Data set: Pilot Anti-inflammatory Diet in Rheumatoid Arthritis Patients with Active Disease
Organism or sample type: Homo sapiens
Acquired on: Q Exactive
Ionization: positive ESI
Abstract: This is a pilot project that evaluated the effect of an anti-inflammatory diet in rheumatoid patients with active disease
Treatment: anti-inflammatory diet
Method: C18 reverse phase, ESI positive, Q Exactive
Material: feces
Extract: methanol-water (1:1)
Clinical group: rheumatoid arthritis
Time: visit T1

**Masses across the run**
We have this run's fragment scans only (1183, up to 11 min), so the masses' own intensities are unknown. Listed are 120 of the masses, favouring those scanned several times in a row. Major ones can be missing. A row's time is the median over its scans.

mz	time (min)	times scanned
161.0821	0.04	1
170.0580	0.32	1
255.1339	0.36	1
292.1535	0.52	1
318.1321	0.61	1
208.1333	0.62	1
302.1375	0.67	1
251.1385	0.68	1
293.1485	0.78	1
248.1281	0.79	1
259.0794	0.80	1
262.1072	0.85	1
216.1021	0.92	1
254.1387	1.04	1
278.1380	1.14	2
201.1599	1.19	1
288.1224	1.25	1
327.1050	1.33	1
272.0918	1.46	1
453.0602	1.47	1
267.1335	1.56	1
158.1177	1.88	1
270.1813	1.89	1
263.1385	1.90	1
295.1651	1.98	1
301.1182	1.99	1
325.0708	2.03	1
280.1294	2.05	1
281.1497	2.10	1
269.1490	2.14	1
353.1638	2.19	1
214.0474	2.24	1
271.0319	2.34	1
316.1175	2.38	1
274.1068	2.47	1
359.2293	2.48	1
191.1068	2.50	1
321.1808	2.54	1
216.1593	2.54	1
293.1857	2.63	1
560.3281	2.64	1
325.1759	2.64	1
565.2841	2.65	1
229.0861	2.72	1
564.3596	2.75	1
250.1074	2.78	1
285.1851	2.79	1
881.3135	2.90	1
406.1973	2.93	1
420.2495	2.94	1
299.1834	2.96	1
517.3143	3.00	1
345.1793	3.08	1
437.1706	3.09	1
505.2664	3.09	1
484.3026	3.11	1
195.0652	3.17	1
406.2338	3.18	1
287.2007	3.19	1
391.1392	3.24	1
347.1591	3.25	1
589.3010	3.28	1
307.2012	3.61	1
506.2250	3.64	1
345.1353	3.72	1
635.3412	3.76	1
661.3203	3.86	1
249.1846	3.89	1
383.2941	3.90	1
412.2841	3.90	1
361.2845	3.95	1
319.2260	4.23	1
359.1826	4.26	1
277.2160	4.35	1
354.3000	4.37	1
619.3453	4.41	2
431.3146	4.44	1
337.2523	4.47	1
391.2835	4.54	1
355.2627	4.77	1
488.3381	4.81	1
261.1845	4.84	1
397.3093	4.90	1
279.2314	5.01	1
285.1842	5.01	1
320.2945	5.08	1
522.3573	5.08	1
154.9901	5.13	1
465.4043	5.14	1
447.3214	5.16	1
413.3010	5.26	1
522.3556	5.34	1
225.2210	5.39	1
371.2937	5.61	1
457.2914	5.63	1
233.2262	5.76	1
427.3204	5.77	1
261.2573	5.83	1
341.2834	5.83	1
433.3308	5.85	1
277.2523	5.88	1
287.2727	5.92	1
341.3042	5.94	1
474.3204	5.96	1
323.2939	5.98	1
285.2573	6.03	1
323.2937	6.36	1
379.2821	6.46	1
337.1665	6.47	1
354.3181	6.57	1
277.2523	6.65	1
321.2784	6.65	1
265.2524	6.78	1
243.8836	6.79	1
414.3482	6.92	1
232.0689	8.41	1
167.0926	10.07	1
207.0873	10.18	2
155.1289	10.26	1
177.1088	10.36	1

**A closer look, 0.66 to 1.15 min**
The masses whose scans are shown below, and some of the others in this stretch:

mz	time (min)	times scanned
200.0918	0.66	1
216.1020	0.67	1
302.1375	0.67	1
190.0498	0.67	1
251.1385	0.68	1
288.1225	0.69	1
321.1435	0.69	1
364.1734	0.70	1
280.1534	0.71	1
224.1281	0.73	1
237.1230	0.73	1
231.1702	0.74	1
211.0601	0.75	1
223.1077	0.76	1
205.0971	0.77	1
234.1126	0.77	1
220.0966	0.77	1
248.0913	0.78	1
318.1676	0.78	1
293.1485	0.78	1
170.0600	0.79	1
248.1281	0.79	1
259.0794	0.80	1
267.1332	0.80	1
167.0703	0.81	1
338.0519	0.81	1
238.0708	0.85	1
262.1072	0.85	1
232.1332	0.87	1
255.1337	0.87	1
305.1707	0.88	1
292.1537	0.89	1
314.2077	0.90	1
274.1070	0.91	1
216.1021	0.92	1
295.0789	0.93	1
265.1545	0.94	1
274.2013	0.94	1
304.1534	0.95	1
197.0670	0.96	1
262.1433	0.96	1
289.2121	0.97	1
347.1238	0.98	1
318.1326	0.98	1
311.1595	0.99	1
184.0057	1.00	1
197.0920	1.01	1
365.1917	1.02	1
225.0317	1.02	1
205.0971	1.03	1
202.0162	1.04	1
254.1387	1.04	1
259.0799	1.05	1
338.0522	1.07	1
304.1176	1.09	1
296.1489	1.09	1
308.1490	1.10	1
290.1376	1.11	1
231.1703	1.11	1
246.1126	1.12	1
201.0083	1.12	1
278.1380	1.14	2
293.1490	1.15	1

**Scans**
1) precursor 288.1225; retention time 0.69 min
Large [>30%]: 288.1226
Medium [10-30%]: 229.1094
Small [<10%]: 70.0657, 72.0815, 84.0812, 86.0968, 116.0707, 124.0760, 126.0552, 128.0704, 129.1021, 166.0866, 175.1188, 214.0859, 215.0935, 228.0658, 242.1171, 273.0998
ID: Best ion formula, uncertain: C16H18NO4+. Estimated probability 0.59.
Fragment ions:
- 70.0657 = C4H8N+
- 72.0815 = C4H10N+
- 84.0812 = C5H10N+
- 86.0968 = C5H12N+
- 116.0707 = C5H10NO2+
- 124.0760 = C7H10NO+
- 126.0552 = C6H8NO2+
- 128.0704 = C6H10NO2+
- 166.0866 = C9H12NO2+
- 214.0859 = C13H12NO2+ loss of C3H6O2
- 215.0935 = C13H13NO2+•
- 228.0658 = C13H10NO3+ loss of C3H8O
- 229.1094 = C14H15NO2+•
- 242.1171 = C15H16NO2+ loss of CH2O2
- 273.0998 = C15H15NO4+•
- 288.1226 = C16H18NO4+ precursor

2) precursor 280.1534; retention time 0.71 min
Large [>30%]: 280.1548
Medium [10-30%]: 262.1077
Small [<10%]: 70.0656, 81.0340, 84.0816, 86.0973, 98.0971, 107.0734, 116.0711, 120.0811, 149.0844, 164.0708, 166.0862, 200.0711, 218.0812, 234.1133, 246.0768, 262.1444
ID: Best ion formula, uncertain: C15H22NO4+. Another ion of the same compound would help confirm this. Estimated probability 0.75.
Fragment ions:
- 70.0656 = C4H8N+
- 81.0340 = C5H5O+
- 84.0816 = C5H10N+
- 86.0973 = C5H12N+
- 98.0971 = C6H12N+
- 107.0734 = C7H9N+•
- 116.0711 = C5H10NO2+
- 120.0811 = C8H10N+
- 149.0844 = C9H11NO+•
- 164.0708 = C9H10NO2+
- 166.0862 = C9H12NO2+
- 200.0711 = C12H10NO2+
- 218.0812 = C12H12NO3+
- 234.1133 = C13H16NO3+ loss of C2H6O
- 262.1444 = C15H20NO3+ loss of H2O
- 280.1548 = C15H22NO4+ precursor

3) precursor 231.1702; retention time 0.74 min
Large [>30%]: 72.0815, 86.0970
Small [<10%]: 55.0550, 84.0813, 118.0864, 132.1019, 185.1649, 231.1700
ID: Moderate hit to ValylIsoleucine, CCC(C)C(NC(=O)C(N)C(C)C)C(=O)O; C11H22N2O3 as [M+H]+. The formula is firmer than the structure. Alternative with the same formula: Leucylvaline (CC(C)CC(N)C(=O)NC(C(=O)O)C(C)C). Compound class: Carboxylic acids and derivatives.
Fragment ions:
- 55.0550 = C4H7+
- 72.0815 = C4H10N+
- 84.0813 = C5H10N+
- 86.0970 = C5H12N+
- 132.1019 = C6H14NO2+ loss of C5H9NO
- 185.1649 = C10H21N2O+ loss of CH2O2
- 231.1700 = C11H23N2O3+ precursor

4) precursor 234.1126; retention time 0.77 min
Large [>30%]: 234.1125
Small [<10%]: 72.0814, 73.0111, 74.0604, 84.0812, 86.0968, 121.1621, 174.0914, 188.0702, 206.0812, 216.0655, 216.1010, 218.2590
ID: Best ion formula, uncertain: C13H16NO3+. Estimated probability 0.74.
Fragment ions:
- 72.0814 = C4H10N+
- 74.0604 = C3H8NO+
- 84.0812 = C5H10N+
- 86.0968 = C5H12N+
- 174.0914 = C11H12NO+ loss of C2H4O2
- 188.0702 = C11H10NO2+ loss of C2H6O
- 206.0812 = C11H12NO3+ loss of C2H4
- 234.1125 = C13H16NO3+ precursor

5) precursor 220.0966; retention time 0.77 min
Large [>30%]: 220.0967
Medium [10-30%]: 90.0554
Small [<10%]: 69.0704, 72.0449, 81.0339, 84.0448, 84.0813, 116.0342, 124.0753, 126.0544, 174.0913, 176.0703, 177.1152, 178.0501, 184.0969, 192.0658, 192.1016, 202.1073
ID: The ion is C12H14NO3+. Estimated probability 0.93.
Fragment ions:
- 69.0704 = C5H9+
- 72.0449 = C3H6NO+
- 81.0339 = C5H5O+
- 84.0448 = C4H6NO+
- 84.0813 = C5H10N+
- 90.0554 = C3H8NO2+
- 116.0342 = C4H6NO3+
- 124.0753 = C7H10NO+ loss of C5H4O2
- 126.0544 = C6H8NO2+ loss of C6H6O
- 174.0913 = C11H12NO+ loss of CH2O2
- 176.0703 = C10H10NO2+ loss of C2H4O
- 178.0501 = C9H8NO3+ loss of C3H6
- 192.0658 = C10H10NO3+ loss of C2H4
- 192.1016 = C11H14NO2+ loss of CO
- 220.0967 = C12H14NO3+ precursor

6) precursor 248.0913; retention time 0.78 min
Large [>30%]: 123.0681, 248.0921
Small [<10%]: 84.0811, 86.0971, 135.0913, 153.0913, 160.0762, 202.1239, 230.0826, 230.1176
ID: Best ion formula, uncertain: C13H14NO4+. Estimated probability 0.54.
Fragment ions:
- 84.0811 = C5H10N+
- 123.0681 = C7H9NO+•
- 160.0762 = C10H10NO+ loss of C3H4O3
- 248.0921 = C13H14NO4+ precursor

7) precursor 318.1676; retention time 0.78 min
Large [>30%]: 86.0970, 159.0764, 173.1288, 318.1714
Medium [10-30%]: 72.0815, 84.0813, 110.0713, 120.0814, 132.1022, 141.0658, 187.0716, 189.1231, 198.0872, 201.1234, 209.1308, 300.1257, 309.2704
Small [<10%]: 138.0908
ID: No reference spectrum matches. Formula: undetermined. Fragments with one fitting formula: 173.1288 C8H17N2O2+, 159.0764 C6H11N2O3+, 141.0658 C6H9N2O2+, 132.1022 C6H14NO2+, 120.0814 C8H10N+, 110.0713 C5H8N3+, 86.0970 C5H12N+, 84.0813 C5H10N+. Commonly read as 120.0814 (phenylalanine immonium), 110.0713 (histidine immonium), 86.0970 (leucine or isoleucine immonium), though other structures fit.

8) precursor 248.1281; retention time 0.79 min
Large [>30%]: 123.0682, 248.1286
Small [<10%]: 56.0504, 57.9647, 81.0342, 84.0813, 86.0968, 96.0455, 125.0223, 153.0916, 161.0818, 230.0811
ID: Best ion formula, uncertain: C14H18NO3+. Estimated probability 0.71.
Fragment ions:
- 56.0504 = C3H6N+
- 81.0342 = C5H5O+
- 84.0813 = C5H10N+
- 86.0968 = C5H12N+
- 96.0455 = C5H6NO+
- 123.0682 = C7H9NO+•
- 153.0916 = C9H13O2+ loss of C5H5NO
- 248.1286 = C14H18NO3+ precursor

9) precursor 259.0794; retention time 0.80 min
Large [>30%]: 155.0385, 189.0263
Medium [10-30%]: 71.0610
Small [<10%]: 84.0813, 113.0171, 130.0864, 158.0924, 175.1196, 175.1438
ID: Likely N=C(N)CCSCc1csc(N=C(N)N)n1 (C8H14N6S2, [M+H]+). Estimated probability 0.72. Class: Azoles.
Fragment ions:
- 71.0610 = C3H7N2+
- 84.0813 = C5H10N+
- 155.0385 = C5H7N4S+ (*Cc1csc(N=C(N)N)n1)
- 189.0263 = C5H9N4S2+ (*SCc1csc(N=C(N)N)n1)
Ranked candidates for C8H14N6S2 [M+H]+:
- N=C(N)CCSCc1csc(N=C(N)N)n1: 0.72
- something else: 0.28

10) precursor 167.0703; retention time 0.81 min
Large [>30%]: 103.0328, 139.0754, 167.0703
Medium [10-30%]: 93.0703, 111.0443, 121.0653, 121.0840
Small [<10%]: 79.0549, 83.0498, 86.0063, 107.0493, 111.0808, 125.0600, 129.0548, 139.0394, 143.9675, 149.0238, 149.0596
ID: Ion C9H11O3+, likely [M+H]+ of C9H10O3; structure open. Estimated probability 0.85.
Fragment ions:
- 79.0549 = C6H7+ loss of C3H4O3
- 83.0498 = C5H7O+ loss of C4H4O2
- 93.0703 = C7H9+ loss of C2H2O3
- 111.0443 = C6H7O2+ loss of C3H4O
- 111.0808 = C7H11O+ loss of C2O2
- 121.0653 = C8H9O+ loss of CH2O2
- 125.0600 = C7H9O2+ loss of C2H2O
- 129.0548 = C6H9O3+ loss of C3H2
- 139.0394 = C7H7O3+ loss of C2H4
- 139.0754 = C8H11O2+ loss of CO
- 149.0596 = C9H9O2+ loss of H2O
- 167.0703 = C9H11O3+ precursor

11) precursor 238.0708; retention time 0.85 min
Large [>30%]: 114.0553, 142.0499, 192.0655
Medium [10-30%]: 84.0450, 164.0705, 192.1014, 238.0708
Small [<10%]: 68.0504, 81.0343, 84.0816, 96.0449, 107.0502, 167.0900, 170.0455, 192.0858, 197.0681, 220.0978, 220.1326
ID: Tentatively O=C(CN1C(=O)CCC1C(=O)O)c1ccco1 (C11H11NO5, [M+H]+). Estimated probability 0.66. Class: Carboxylic acids and derivatives.
Fragment ions:
- 68.0504 = C4H6N+
- 81.0343 = C5H5O+
- 84.0450 = C4H6NO+
- 114.0553 = C5H8NO2+
- 142.0499 = C6H8NO3+ loss of C5H4O2
- 164.0705 = C9H10NO2+ loss of C2H2O3
- 192.0655 = C10H10NO3+ loss of CH2O2
- 238.0708 = C11H12NO5+ precursor
Ranked candidates for C11H11NO5 [M+H]+:
- O=C(CN1C(=O)CCC1C(=O)O)c1ccco1: 0.66
- something else: 0.34

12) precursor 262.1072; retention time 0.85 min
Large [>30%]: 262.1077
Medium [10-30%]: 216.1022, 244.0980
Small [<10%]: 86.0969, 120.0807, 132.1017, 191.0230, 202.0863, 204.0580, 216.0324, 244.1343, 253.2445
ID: The ion is C14H16NO4+. Estimated probability 0.91.
Fragment ions:
- 120.0807 = C8H10N+
- 202.0863 = C12H12NO2+ loss of C2H4O2
- 216.1022 = C13H14NO2+ loss of CH2O2
- 244.0980 = C14H14NO3+ loss of H2O
- 262.1077 = C14H16NO4+ precursor

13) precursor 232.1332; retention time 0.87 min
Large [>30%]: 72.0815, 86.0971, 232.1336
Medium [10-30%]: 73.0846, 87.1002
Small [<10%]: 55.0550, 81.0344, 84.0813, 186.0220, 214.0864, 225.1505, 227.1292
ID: The ion is C14H18NO2+. Estimated probability 0.94.
Fragment ions:
- 55.0550 = C4H7+
- 72.0815 = C4H10N+
- 81.0344 = C5H5O+
- 84.0813 = C5H10N+
- 86.0971 = C5H12N+
- 232.1336 = C14H18NO2+ precursor

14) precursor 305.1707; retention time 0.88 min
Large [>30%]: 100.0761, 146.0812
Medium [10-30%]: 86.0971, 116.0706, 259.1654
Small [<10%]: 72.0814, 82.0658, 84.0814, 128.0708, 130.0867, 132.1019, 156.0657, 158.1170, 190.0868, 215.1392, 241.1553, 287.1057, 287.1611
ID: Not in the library, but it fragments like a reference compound (CC(NC(C(=O)O)C(C)O)C(=O)O) offset by +113.0841 = +C6H11NO. 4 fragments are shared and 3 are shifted. Ion C13H25N2O6+, neutral C13H24N2O6. The scaffold is a hypothesis.
Fragment ions:
- 82.0658 = C5H8N+
- 84.0814 = C5H10N+
- 100.0761 = C5H10NO+
- 128.0708 = C6H10NO2+
- 146.0812 = C6H12NO3+
- 156.0657 = C7H10NO3+
- 215.1392 = C10H19N2O3+ loss of C3H6O3
- 241.1553 = C12H21N2O3+ loss of CH2O2 + H2O
- 259.1654 = C12H23N2O4+ loss of CH2O2
- 287.1611 = C13H23N2O5+ loss of H2O

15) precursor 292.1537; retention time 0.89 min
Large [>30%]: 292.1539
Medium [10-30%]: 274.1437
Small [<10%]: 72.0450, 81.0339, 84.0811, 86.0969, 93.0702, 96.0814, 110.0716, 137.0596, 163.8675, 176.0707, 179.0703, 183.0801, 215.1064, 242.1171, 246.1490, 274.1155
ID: Ion C16H22NO4+, likely [M+H]+ of C16H21NO4; structure open. Estimated probability 0.75.
Fragment ions:
- 72.0450 = C3H6NO+
- 81.0339 = C5H5O+
- 84.0811 = C5H10N+
- 86.0969 = C5H12N+
- 93.0702 = C7H9+
- 96.0814 = C6H10N+
- 137.0596 = C8H9O2+
- 176.0707 = C10H10NO2+
- 179.0703 = C10H11O3+
- 183.0801 = C13H11O+
- 215.1064 = C14H15O2+ loss of C2H7NO2
- 242.1171 = C15H16NO2+
- 246.1490 = C15H20NO2+ loss of CH2O2
- 274.1437 = C16H20NO3+ loss of H2O
- 292.1539 = C16H22NO4+ precursor

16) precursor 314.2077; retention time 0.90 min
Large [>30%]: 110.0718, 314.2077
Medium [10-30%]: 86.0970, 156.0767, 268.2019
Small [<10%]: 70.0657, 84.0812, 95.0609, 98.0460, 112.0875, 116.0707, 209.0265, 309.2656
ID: The ion is C15H28N3O4+. Estimated probability 0.99.
Fragment ions:
- 70.0657 = C4H8N+
- 84.0812 = C5H10N+
- 86.0970 = C5H12N+
- 95.0609 = C5H7N2+
- 110.0718 = C5H8N3+
- 112.0875 = C5H10N3+
- 116.0707 = C5H10NO2+
- 156.0767 = C6H10N3O2+
- 268.2019 = C14H26N3O2+ loss of CH2O2
- 314.2077 = C15H28N3O4+ precursor

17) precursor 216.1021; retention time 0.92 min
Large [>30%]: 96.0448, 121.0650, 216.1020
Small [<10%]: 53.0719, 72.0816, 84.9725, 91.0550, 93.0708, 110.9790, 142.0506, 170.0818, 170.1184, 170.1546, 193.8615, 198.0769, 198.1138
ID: Best ion formula, uncertain: C13H14NO2+. This scan alone may not settle the call. Estimated probability 0.80.
Fragment ions:
- 91.0550 = C7H7+
- 93.0708 = C7H9+
- 96.0448 = C5H6NO+
- 121.0650 = C8H9O+ loss of C5H5NO
- 216.1020 = C13H14NO2+ precursor

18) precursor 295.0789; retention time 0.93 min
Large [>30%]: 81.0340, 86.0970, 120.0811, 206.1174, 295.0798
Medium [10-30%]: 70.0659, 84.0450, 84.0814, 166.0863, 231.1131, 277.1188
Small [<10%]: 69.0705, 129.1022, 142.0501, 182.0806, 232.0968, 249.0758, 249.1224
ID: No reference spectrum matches. Formula: undetermined. Fragments with one fitting formula: 142.0501 C6H8NO3+, 129.1022 C6H13N2O+, 120.0811 C8H10N+, 86.0970 C5H12N+, 84.0814 C5H10N+, 84.0450 C4H6NO+, 81.0340 C5H5O+, 69.0705 C5H9+. Commonly read as 120.0811 (phenylalanine immonium), 86.0970 (leucine or isoleucine immonium), 84.0814 (lysine or pipecolate immonium), though other structures fit.

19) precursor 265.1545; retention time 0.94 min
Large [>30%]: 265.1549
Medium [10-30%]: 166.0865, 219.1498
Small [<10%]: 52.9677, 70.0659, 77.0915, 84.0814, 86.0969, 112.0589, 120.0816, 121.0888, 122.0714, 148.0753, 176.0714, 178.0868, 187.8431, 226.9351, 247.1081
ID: The ion is C14H21N2O3+. Estimated probability 0.91.
Fragment ions:
- 70.0659 = C4H8N+
- 84.0814 = C5H10N+
- 86.0969 = C5H12N+
- 120.0816 = C8H10N+
- 121.0888 = C8H11N+•
- 148.0753 = C9H10NO+
- 166.0865 = C9H12NO2+ loss of C5H9NO
- 176.0714 = C10H10NO2+ loss of C4H11NO
- 178.0868 = C10H12NO2+ loss of C4H9NO
- 219.1498 = C13H19N2O+ loss of CH2O2
- 265.1549 = C14H21N2O3+ precursor

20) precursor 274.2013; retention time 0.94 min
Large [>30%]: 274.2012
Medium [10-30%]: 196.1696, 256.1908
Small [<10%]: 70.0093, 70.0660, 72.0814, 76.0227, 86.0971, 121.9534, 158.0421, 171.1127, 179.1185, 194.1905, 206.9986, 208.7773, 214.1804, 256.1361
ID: Ion C14H28NO4+, likely [M+H]+ of C14H27NO4; structure open. Estimated probability 0.87.
Fragment ions:
- 70.0660 = C4H8N+
- 72.0814 = C4H10N+
- 86.0971 = C5H12N+
- 194.1905 = C13H24N+ loss of CH4O4
- 196.1696 = C12H22NO+ loss of C2H6O3
- 214.1804 = C12H24NO2+ loss of C2H4O2
- 256.1908 = C14H26NO3+ loss of H2O
- 274.2012 = C14H28NO4+ precursor
Ranked candidates for C14H27NO4 [M+H]+:
- CC1NC(CCCCCC(O)CC(=O)O)CCC1O (in silico): 0.17
- CCCC(O)CC1CCCC(CC(O)CC(=O)O)N1 (in silico): 0.04
- something else: 0.79

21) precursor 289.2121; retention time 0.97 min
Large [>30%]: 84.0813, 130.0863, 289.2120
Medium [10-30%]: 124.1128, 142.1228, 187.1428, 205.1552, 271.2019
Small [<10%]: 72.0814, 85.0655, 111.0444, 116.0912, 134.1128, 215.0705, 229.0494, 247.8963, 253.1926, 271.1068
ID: Ion C14H29N2O4+, likely [M+H]+ of C14H28N2O4; structure open. Estimated probability 0.90.
Fragment ions:
- 72.0814 = C4H10N+
- 84.0813 = C5H10N+
- 85.0655 = C5H9O+
- 111.0444 = C6H7O2+
- 124.1128 = C8H14N+
- 130.0863 = C6H12NO2+
- 142.1228 = C8H16NO+
- 205.1552 = C9H21N2O3+ loss of C5H8O
- 271.2019 = C14H27N2O3+ loss of H2O
- 289.2120 = C14H29N2O4+ precursor

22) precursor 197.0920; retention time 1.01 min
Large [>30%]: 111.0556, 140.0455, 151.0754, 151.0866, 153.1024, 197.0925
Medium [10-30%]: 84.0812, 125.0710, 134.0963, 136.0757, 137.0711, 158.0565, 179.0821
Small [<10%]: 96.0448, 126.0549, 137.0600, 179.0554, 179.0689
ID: Best ion formula, uncertain: C9H13N2O3+. Another ion of the same compound would help confirm this. Estimated probability 0.57.
Fragment ions:
- 84.0812 = C5H10N+
- 96.0448 = C5H6NO+
- 111.0556 = C5H7N2O+ loss of C4H6O2
- 125.0710 = C6H9N2O+ loss of C3H4O2
- 126.0549 = C6H8NO2+ loss of C3H5NO
- 136.0757 = C8H10NO+ loss of CH3NO2
- 137.0600 = C8H9O2+ loss of CH4N2O
- 137.0711 = C7H9N2O+ loss of C2H4O2
- 151.0866 = C8H11N2O+ loss of CH2O2
- 153.1024 = C8H13N2O+ loss of CO2
- 179.0821 = C9H11N2O2+ loss of H2O
- 197.0925 = C9H13N2O3+ precursor

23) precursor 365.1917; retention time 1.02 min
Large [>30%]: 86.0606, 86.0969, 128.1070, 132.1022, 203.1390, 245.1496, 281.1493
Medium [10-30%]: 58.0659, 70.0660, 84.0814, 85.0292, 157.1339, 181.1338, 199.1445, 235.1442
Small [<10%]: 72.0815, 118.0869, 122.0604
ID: Ion C15H29N2O8+, likely [M+H]+ of C15H28N2O8; structure open. Estimated probability 0.94. Class: Carboxylic acids and derivatives.
Fragment ions:
- 58.0659 = C3H8N+
- 70.0660 = C4H8N+
- 72.0815 = C4H10N+
- 84.0814 = C5H10N+
- 85.0292 = C4H5O2+
- 86.0606 = C4H8NO+
- 86.0969 = C5H12N+
- 118.0869 = C5H12NO2+
- 122.0604 = C7H8NO+
- 128.1070 = C7H14NO+
- 132.1022 = C6H14NO2+
- 157.1339 = C8H17N2O+
- 181.1338 = C10H17N2O+
- 199.1445 = C10H19N2O2+
- 203.1390 = C9H19N2O3+
- 235.1442 = C13H19N2O2+
- 245.1496 = C11H21N2O4+
- 281.1493 = C14H21N2O4+

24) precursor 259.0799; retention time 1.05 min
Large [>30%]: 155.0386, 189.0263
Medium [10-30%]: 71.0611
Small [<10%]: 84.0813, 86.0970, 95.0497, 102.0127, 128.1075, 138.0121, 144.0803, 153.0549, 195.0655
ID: Likely N=C(N)CCSCc1csc(N=C(N)N)n1 (C8H14N6S2, [M+H]+). Estimated probability 0.72. Class: Azoles.
Fragment ions:
- 71.0611 = C3H7N2+
- 86.0970 = C5H12N+
- 155.0386 = C5H7N4S+ (*Cc1csc(N=C(N)N)n1)
- 189.0263 = C5H9N4S2+ (*SCc1csc(N=C(N)N)n1)
Ranked candidates for C8H14N6S2 [M+H]+:
- N=C(N)CCSCc1csc(N=C(N)N)n1: 0.72
- something else: 0.28

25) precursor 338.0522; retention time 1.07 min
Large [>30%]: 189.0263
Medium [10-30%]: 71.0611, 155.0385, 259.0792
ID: Best structure, with high confidence: famotidine, NC(N)=Nc1nc(CSCCC(N)=NS(N)(=O)=O)cs1 (C8H15N7O2S3, [M+H]+). Estimated probability 0.95. Class: Azoles.
Fragment ions:
- 71.0611 = C3H7N2+
- 155.0385 = C5H7N4S+ (*Cc1csc(N=C(N)N)n1)
- 189.0263 = C5H9N4S2+ (*SCc1csc(N=C(N)N)n1)
- 259.0792 = C8H15N6S2+ (*N=C(N)CCSCc1csc(N=C(N)N)n1)
Ranked candidates for C8H15N7O2S3 [M+H]+:
- famotidine, NC(N)=Nc1nc(CSCCC(N)=NS(N)(=O)=O)cs1: 0.95
- something else: 0.05

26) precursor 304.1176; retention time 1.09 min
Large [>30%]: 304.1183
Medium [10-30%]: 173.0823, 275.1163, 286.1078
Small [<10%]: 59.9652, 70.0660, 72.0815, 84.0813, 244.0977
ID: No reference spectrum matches. Formula: undetermined. Neutral losses: H2O to 286.1078, C2H4O2 to 244.0977. Fragments with one fitting formula: 173.0823 C9H9N4+, 84.0813 C5H10N+, 72.0815 C4H10N+. Commonly read as 84.0813 (lysine or pipecolate immonium), though other structures fit.

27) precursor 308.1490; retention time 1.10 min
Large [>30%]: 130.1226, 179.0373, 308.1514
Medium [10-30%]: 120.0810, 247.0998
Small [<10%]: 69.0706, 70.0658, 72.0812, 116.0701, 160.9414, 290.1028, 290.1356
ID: Best ion formula, uncertain: C16H22NO5+. This spectrum alone may not be enough to confirm it. Estimated probability 0.70.
Fragment ions:
- 69.0706 = C5H9+
- 70.0658 = C4H8N+
- 72.0812 = C4H10N+
- 116.0701 = C5H10NO2+
- 120.0810 = C8H10N+
- 130.1226 = C7H16NO+
- 308.1514 = C16H22NO5+ precursor

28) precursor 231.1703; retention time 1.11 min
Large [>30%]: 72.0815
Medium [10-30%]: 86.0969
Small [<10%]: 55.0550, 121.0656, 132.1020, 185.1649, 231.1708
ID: Ion C11H23N2O3+, likely [M+H]+ of C11H22N2O3; structure open. Estimated probability 1.00. Class: Carboxylic acids and derivatives.
Fragment ions:
- 55.0550 = C4H7+
- 72.0815 = C4H10N+
- 86.0969 = C5H12N+
- 132.1020 = C6H14NO2+ loss of C5H9NO
- 231.1708 = C11H23N2O3+ precursor
Ranked candidates for C11H22N2O3 [M+H]+:
- Valylleucine, CC(C)CC(NC(=O)C(N)C(C)C)C(=O)O: 0.08
- ValylIsoleucine, CCC(C)C(NC(=O)C(N)C(C)C)C(=O)O: 0.05
- something else: 0.87

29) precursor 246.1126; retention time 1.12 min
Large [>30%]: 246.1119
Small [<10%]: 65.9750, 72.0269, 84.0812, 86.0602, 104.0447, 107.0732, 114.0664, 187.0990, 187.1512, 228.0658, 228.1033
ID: Best ion formula, uncertain: C14H16NO3+.

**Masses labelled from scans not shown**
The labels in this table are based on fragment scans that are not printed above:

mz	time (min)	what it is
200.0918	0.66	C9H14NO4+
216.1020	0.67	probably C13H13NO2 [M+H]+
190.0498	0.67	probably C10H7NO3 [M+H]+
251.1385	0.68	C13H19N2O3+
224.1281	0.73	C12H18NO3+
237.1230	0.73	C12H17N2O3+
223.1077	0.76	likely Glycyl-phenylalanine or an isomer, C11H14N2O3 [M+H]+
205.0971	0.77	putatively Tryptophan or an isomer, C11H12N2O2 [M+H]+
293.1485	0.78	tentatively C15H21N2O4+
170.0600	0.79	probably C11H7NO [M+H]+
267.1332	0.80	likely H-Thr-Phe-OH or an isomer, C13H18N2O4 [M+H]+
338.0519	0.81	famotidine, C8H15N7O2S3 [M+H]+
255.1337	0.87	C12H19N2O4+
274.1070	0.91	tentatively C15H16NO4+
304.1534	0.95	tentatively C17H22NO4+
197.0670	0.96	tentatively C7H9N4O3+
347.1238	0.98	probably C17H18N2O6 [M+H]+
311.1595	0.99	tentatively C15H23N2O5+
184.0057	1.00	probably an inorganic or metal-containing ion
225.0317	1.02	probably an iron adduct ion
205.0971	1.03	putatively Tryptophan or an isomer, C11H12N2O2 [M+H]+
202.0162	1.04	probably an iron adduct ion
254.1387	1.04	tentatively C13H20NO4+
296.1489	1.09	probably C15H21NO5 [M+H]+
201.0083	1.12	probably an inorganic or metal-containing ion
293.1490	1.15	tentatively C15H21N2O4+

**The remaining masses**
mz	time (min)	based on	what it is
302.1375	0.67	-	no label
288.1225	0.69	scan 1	tentatively C16H18NO4+
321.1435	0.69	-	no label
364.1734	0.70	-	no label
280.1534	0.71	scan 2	tentatively C15H22NO4+
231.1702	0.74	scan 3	tentatively ValylIsoleucine or an isomer, C11H22N2O3 [M+H]+
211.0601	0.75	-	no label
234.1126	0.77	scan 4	tentatively C13H16NO3+
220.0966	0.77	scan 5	C12H14NO3+
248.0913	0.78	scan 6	tentatively C13H14NO4+
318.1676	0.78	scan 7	no label
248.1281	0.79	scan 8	tentatively C14H18NO3+
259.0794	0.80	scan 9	likely N=C(N)CCSCc1csc(N=C(N)N)n1, C8H14N6S2 [M+H]+
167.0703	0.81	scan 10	probably C9H10O3 [M+H]+
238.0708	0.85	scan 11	tentatively O=C(CN1C(=O)CCC1C(=O)O)c1ccco1, C11H11NO5 [M+H]+
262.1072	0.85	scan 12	C14H16NO4+
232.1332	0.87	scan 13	C14H18NO2+
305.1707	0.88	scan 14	C13H25N2O6+
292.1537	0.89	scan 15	probably C16H21NO4 [M+H]+
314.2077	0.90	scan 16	C15H28N3O4+
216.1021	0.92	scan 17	tentatively C13H14NO2+
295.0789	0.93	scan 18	no label
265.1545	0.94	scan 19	C14H21N2O3+
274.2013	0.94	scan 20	probably C14H27NO4 [M+H]+
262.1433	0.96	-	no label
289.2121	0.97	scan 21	probably C14H28N2O4 [M+H]+
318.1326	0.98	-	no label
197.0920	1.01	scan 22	tentatively C9H13N2O3+
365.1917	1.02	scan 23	probably C15H28N2O8 [M+H]+
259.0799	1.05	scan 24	likely N=C(N)CCSCc1csc(N=C(N)N)n1, C8H14N6S2 [M+H]+
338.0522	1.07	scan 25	famotidine, C8H15N7O2S3 [M+H]+
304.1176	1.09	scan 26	no label
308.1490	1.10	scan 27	tentatively C16H22NO5+
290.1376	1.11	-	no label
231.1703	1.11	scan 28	probably C11H22N2O3 [M+H]+
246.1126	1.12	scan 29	tentatively C14H16NO3+
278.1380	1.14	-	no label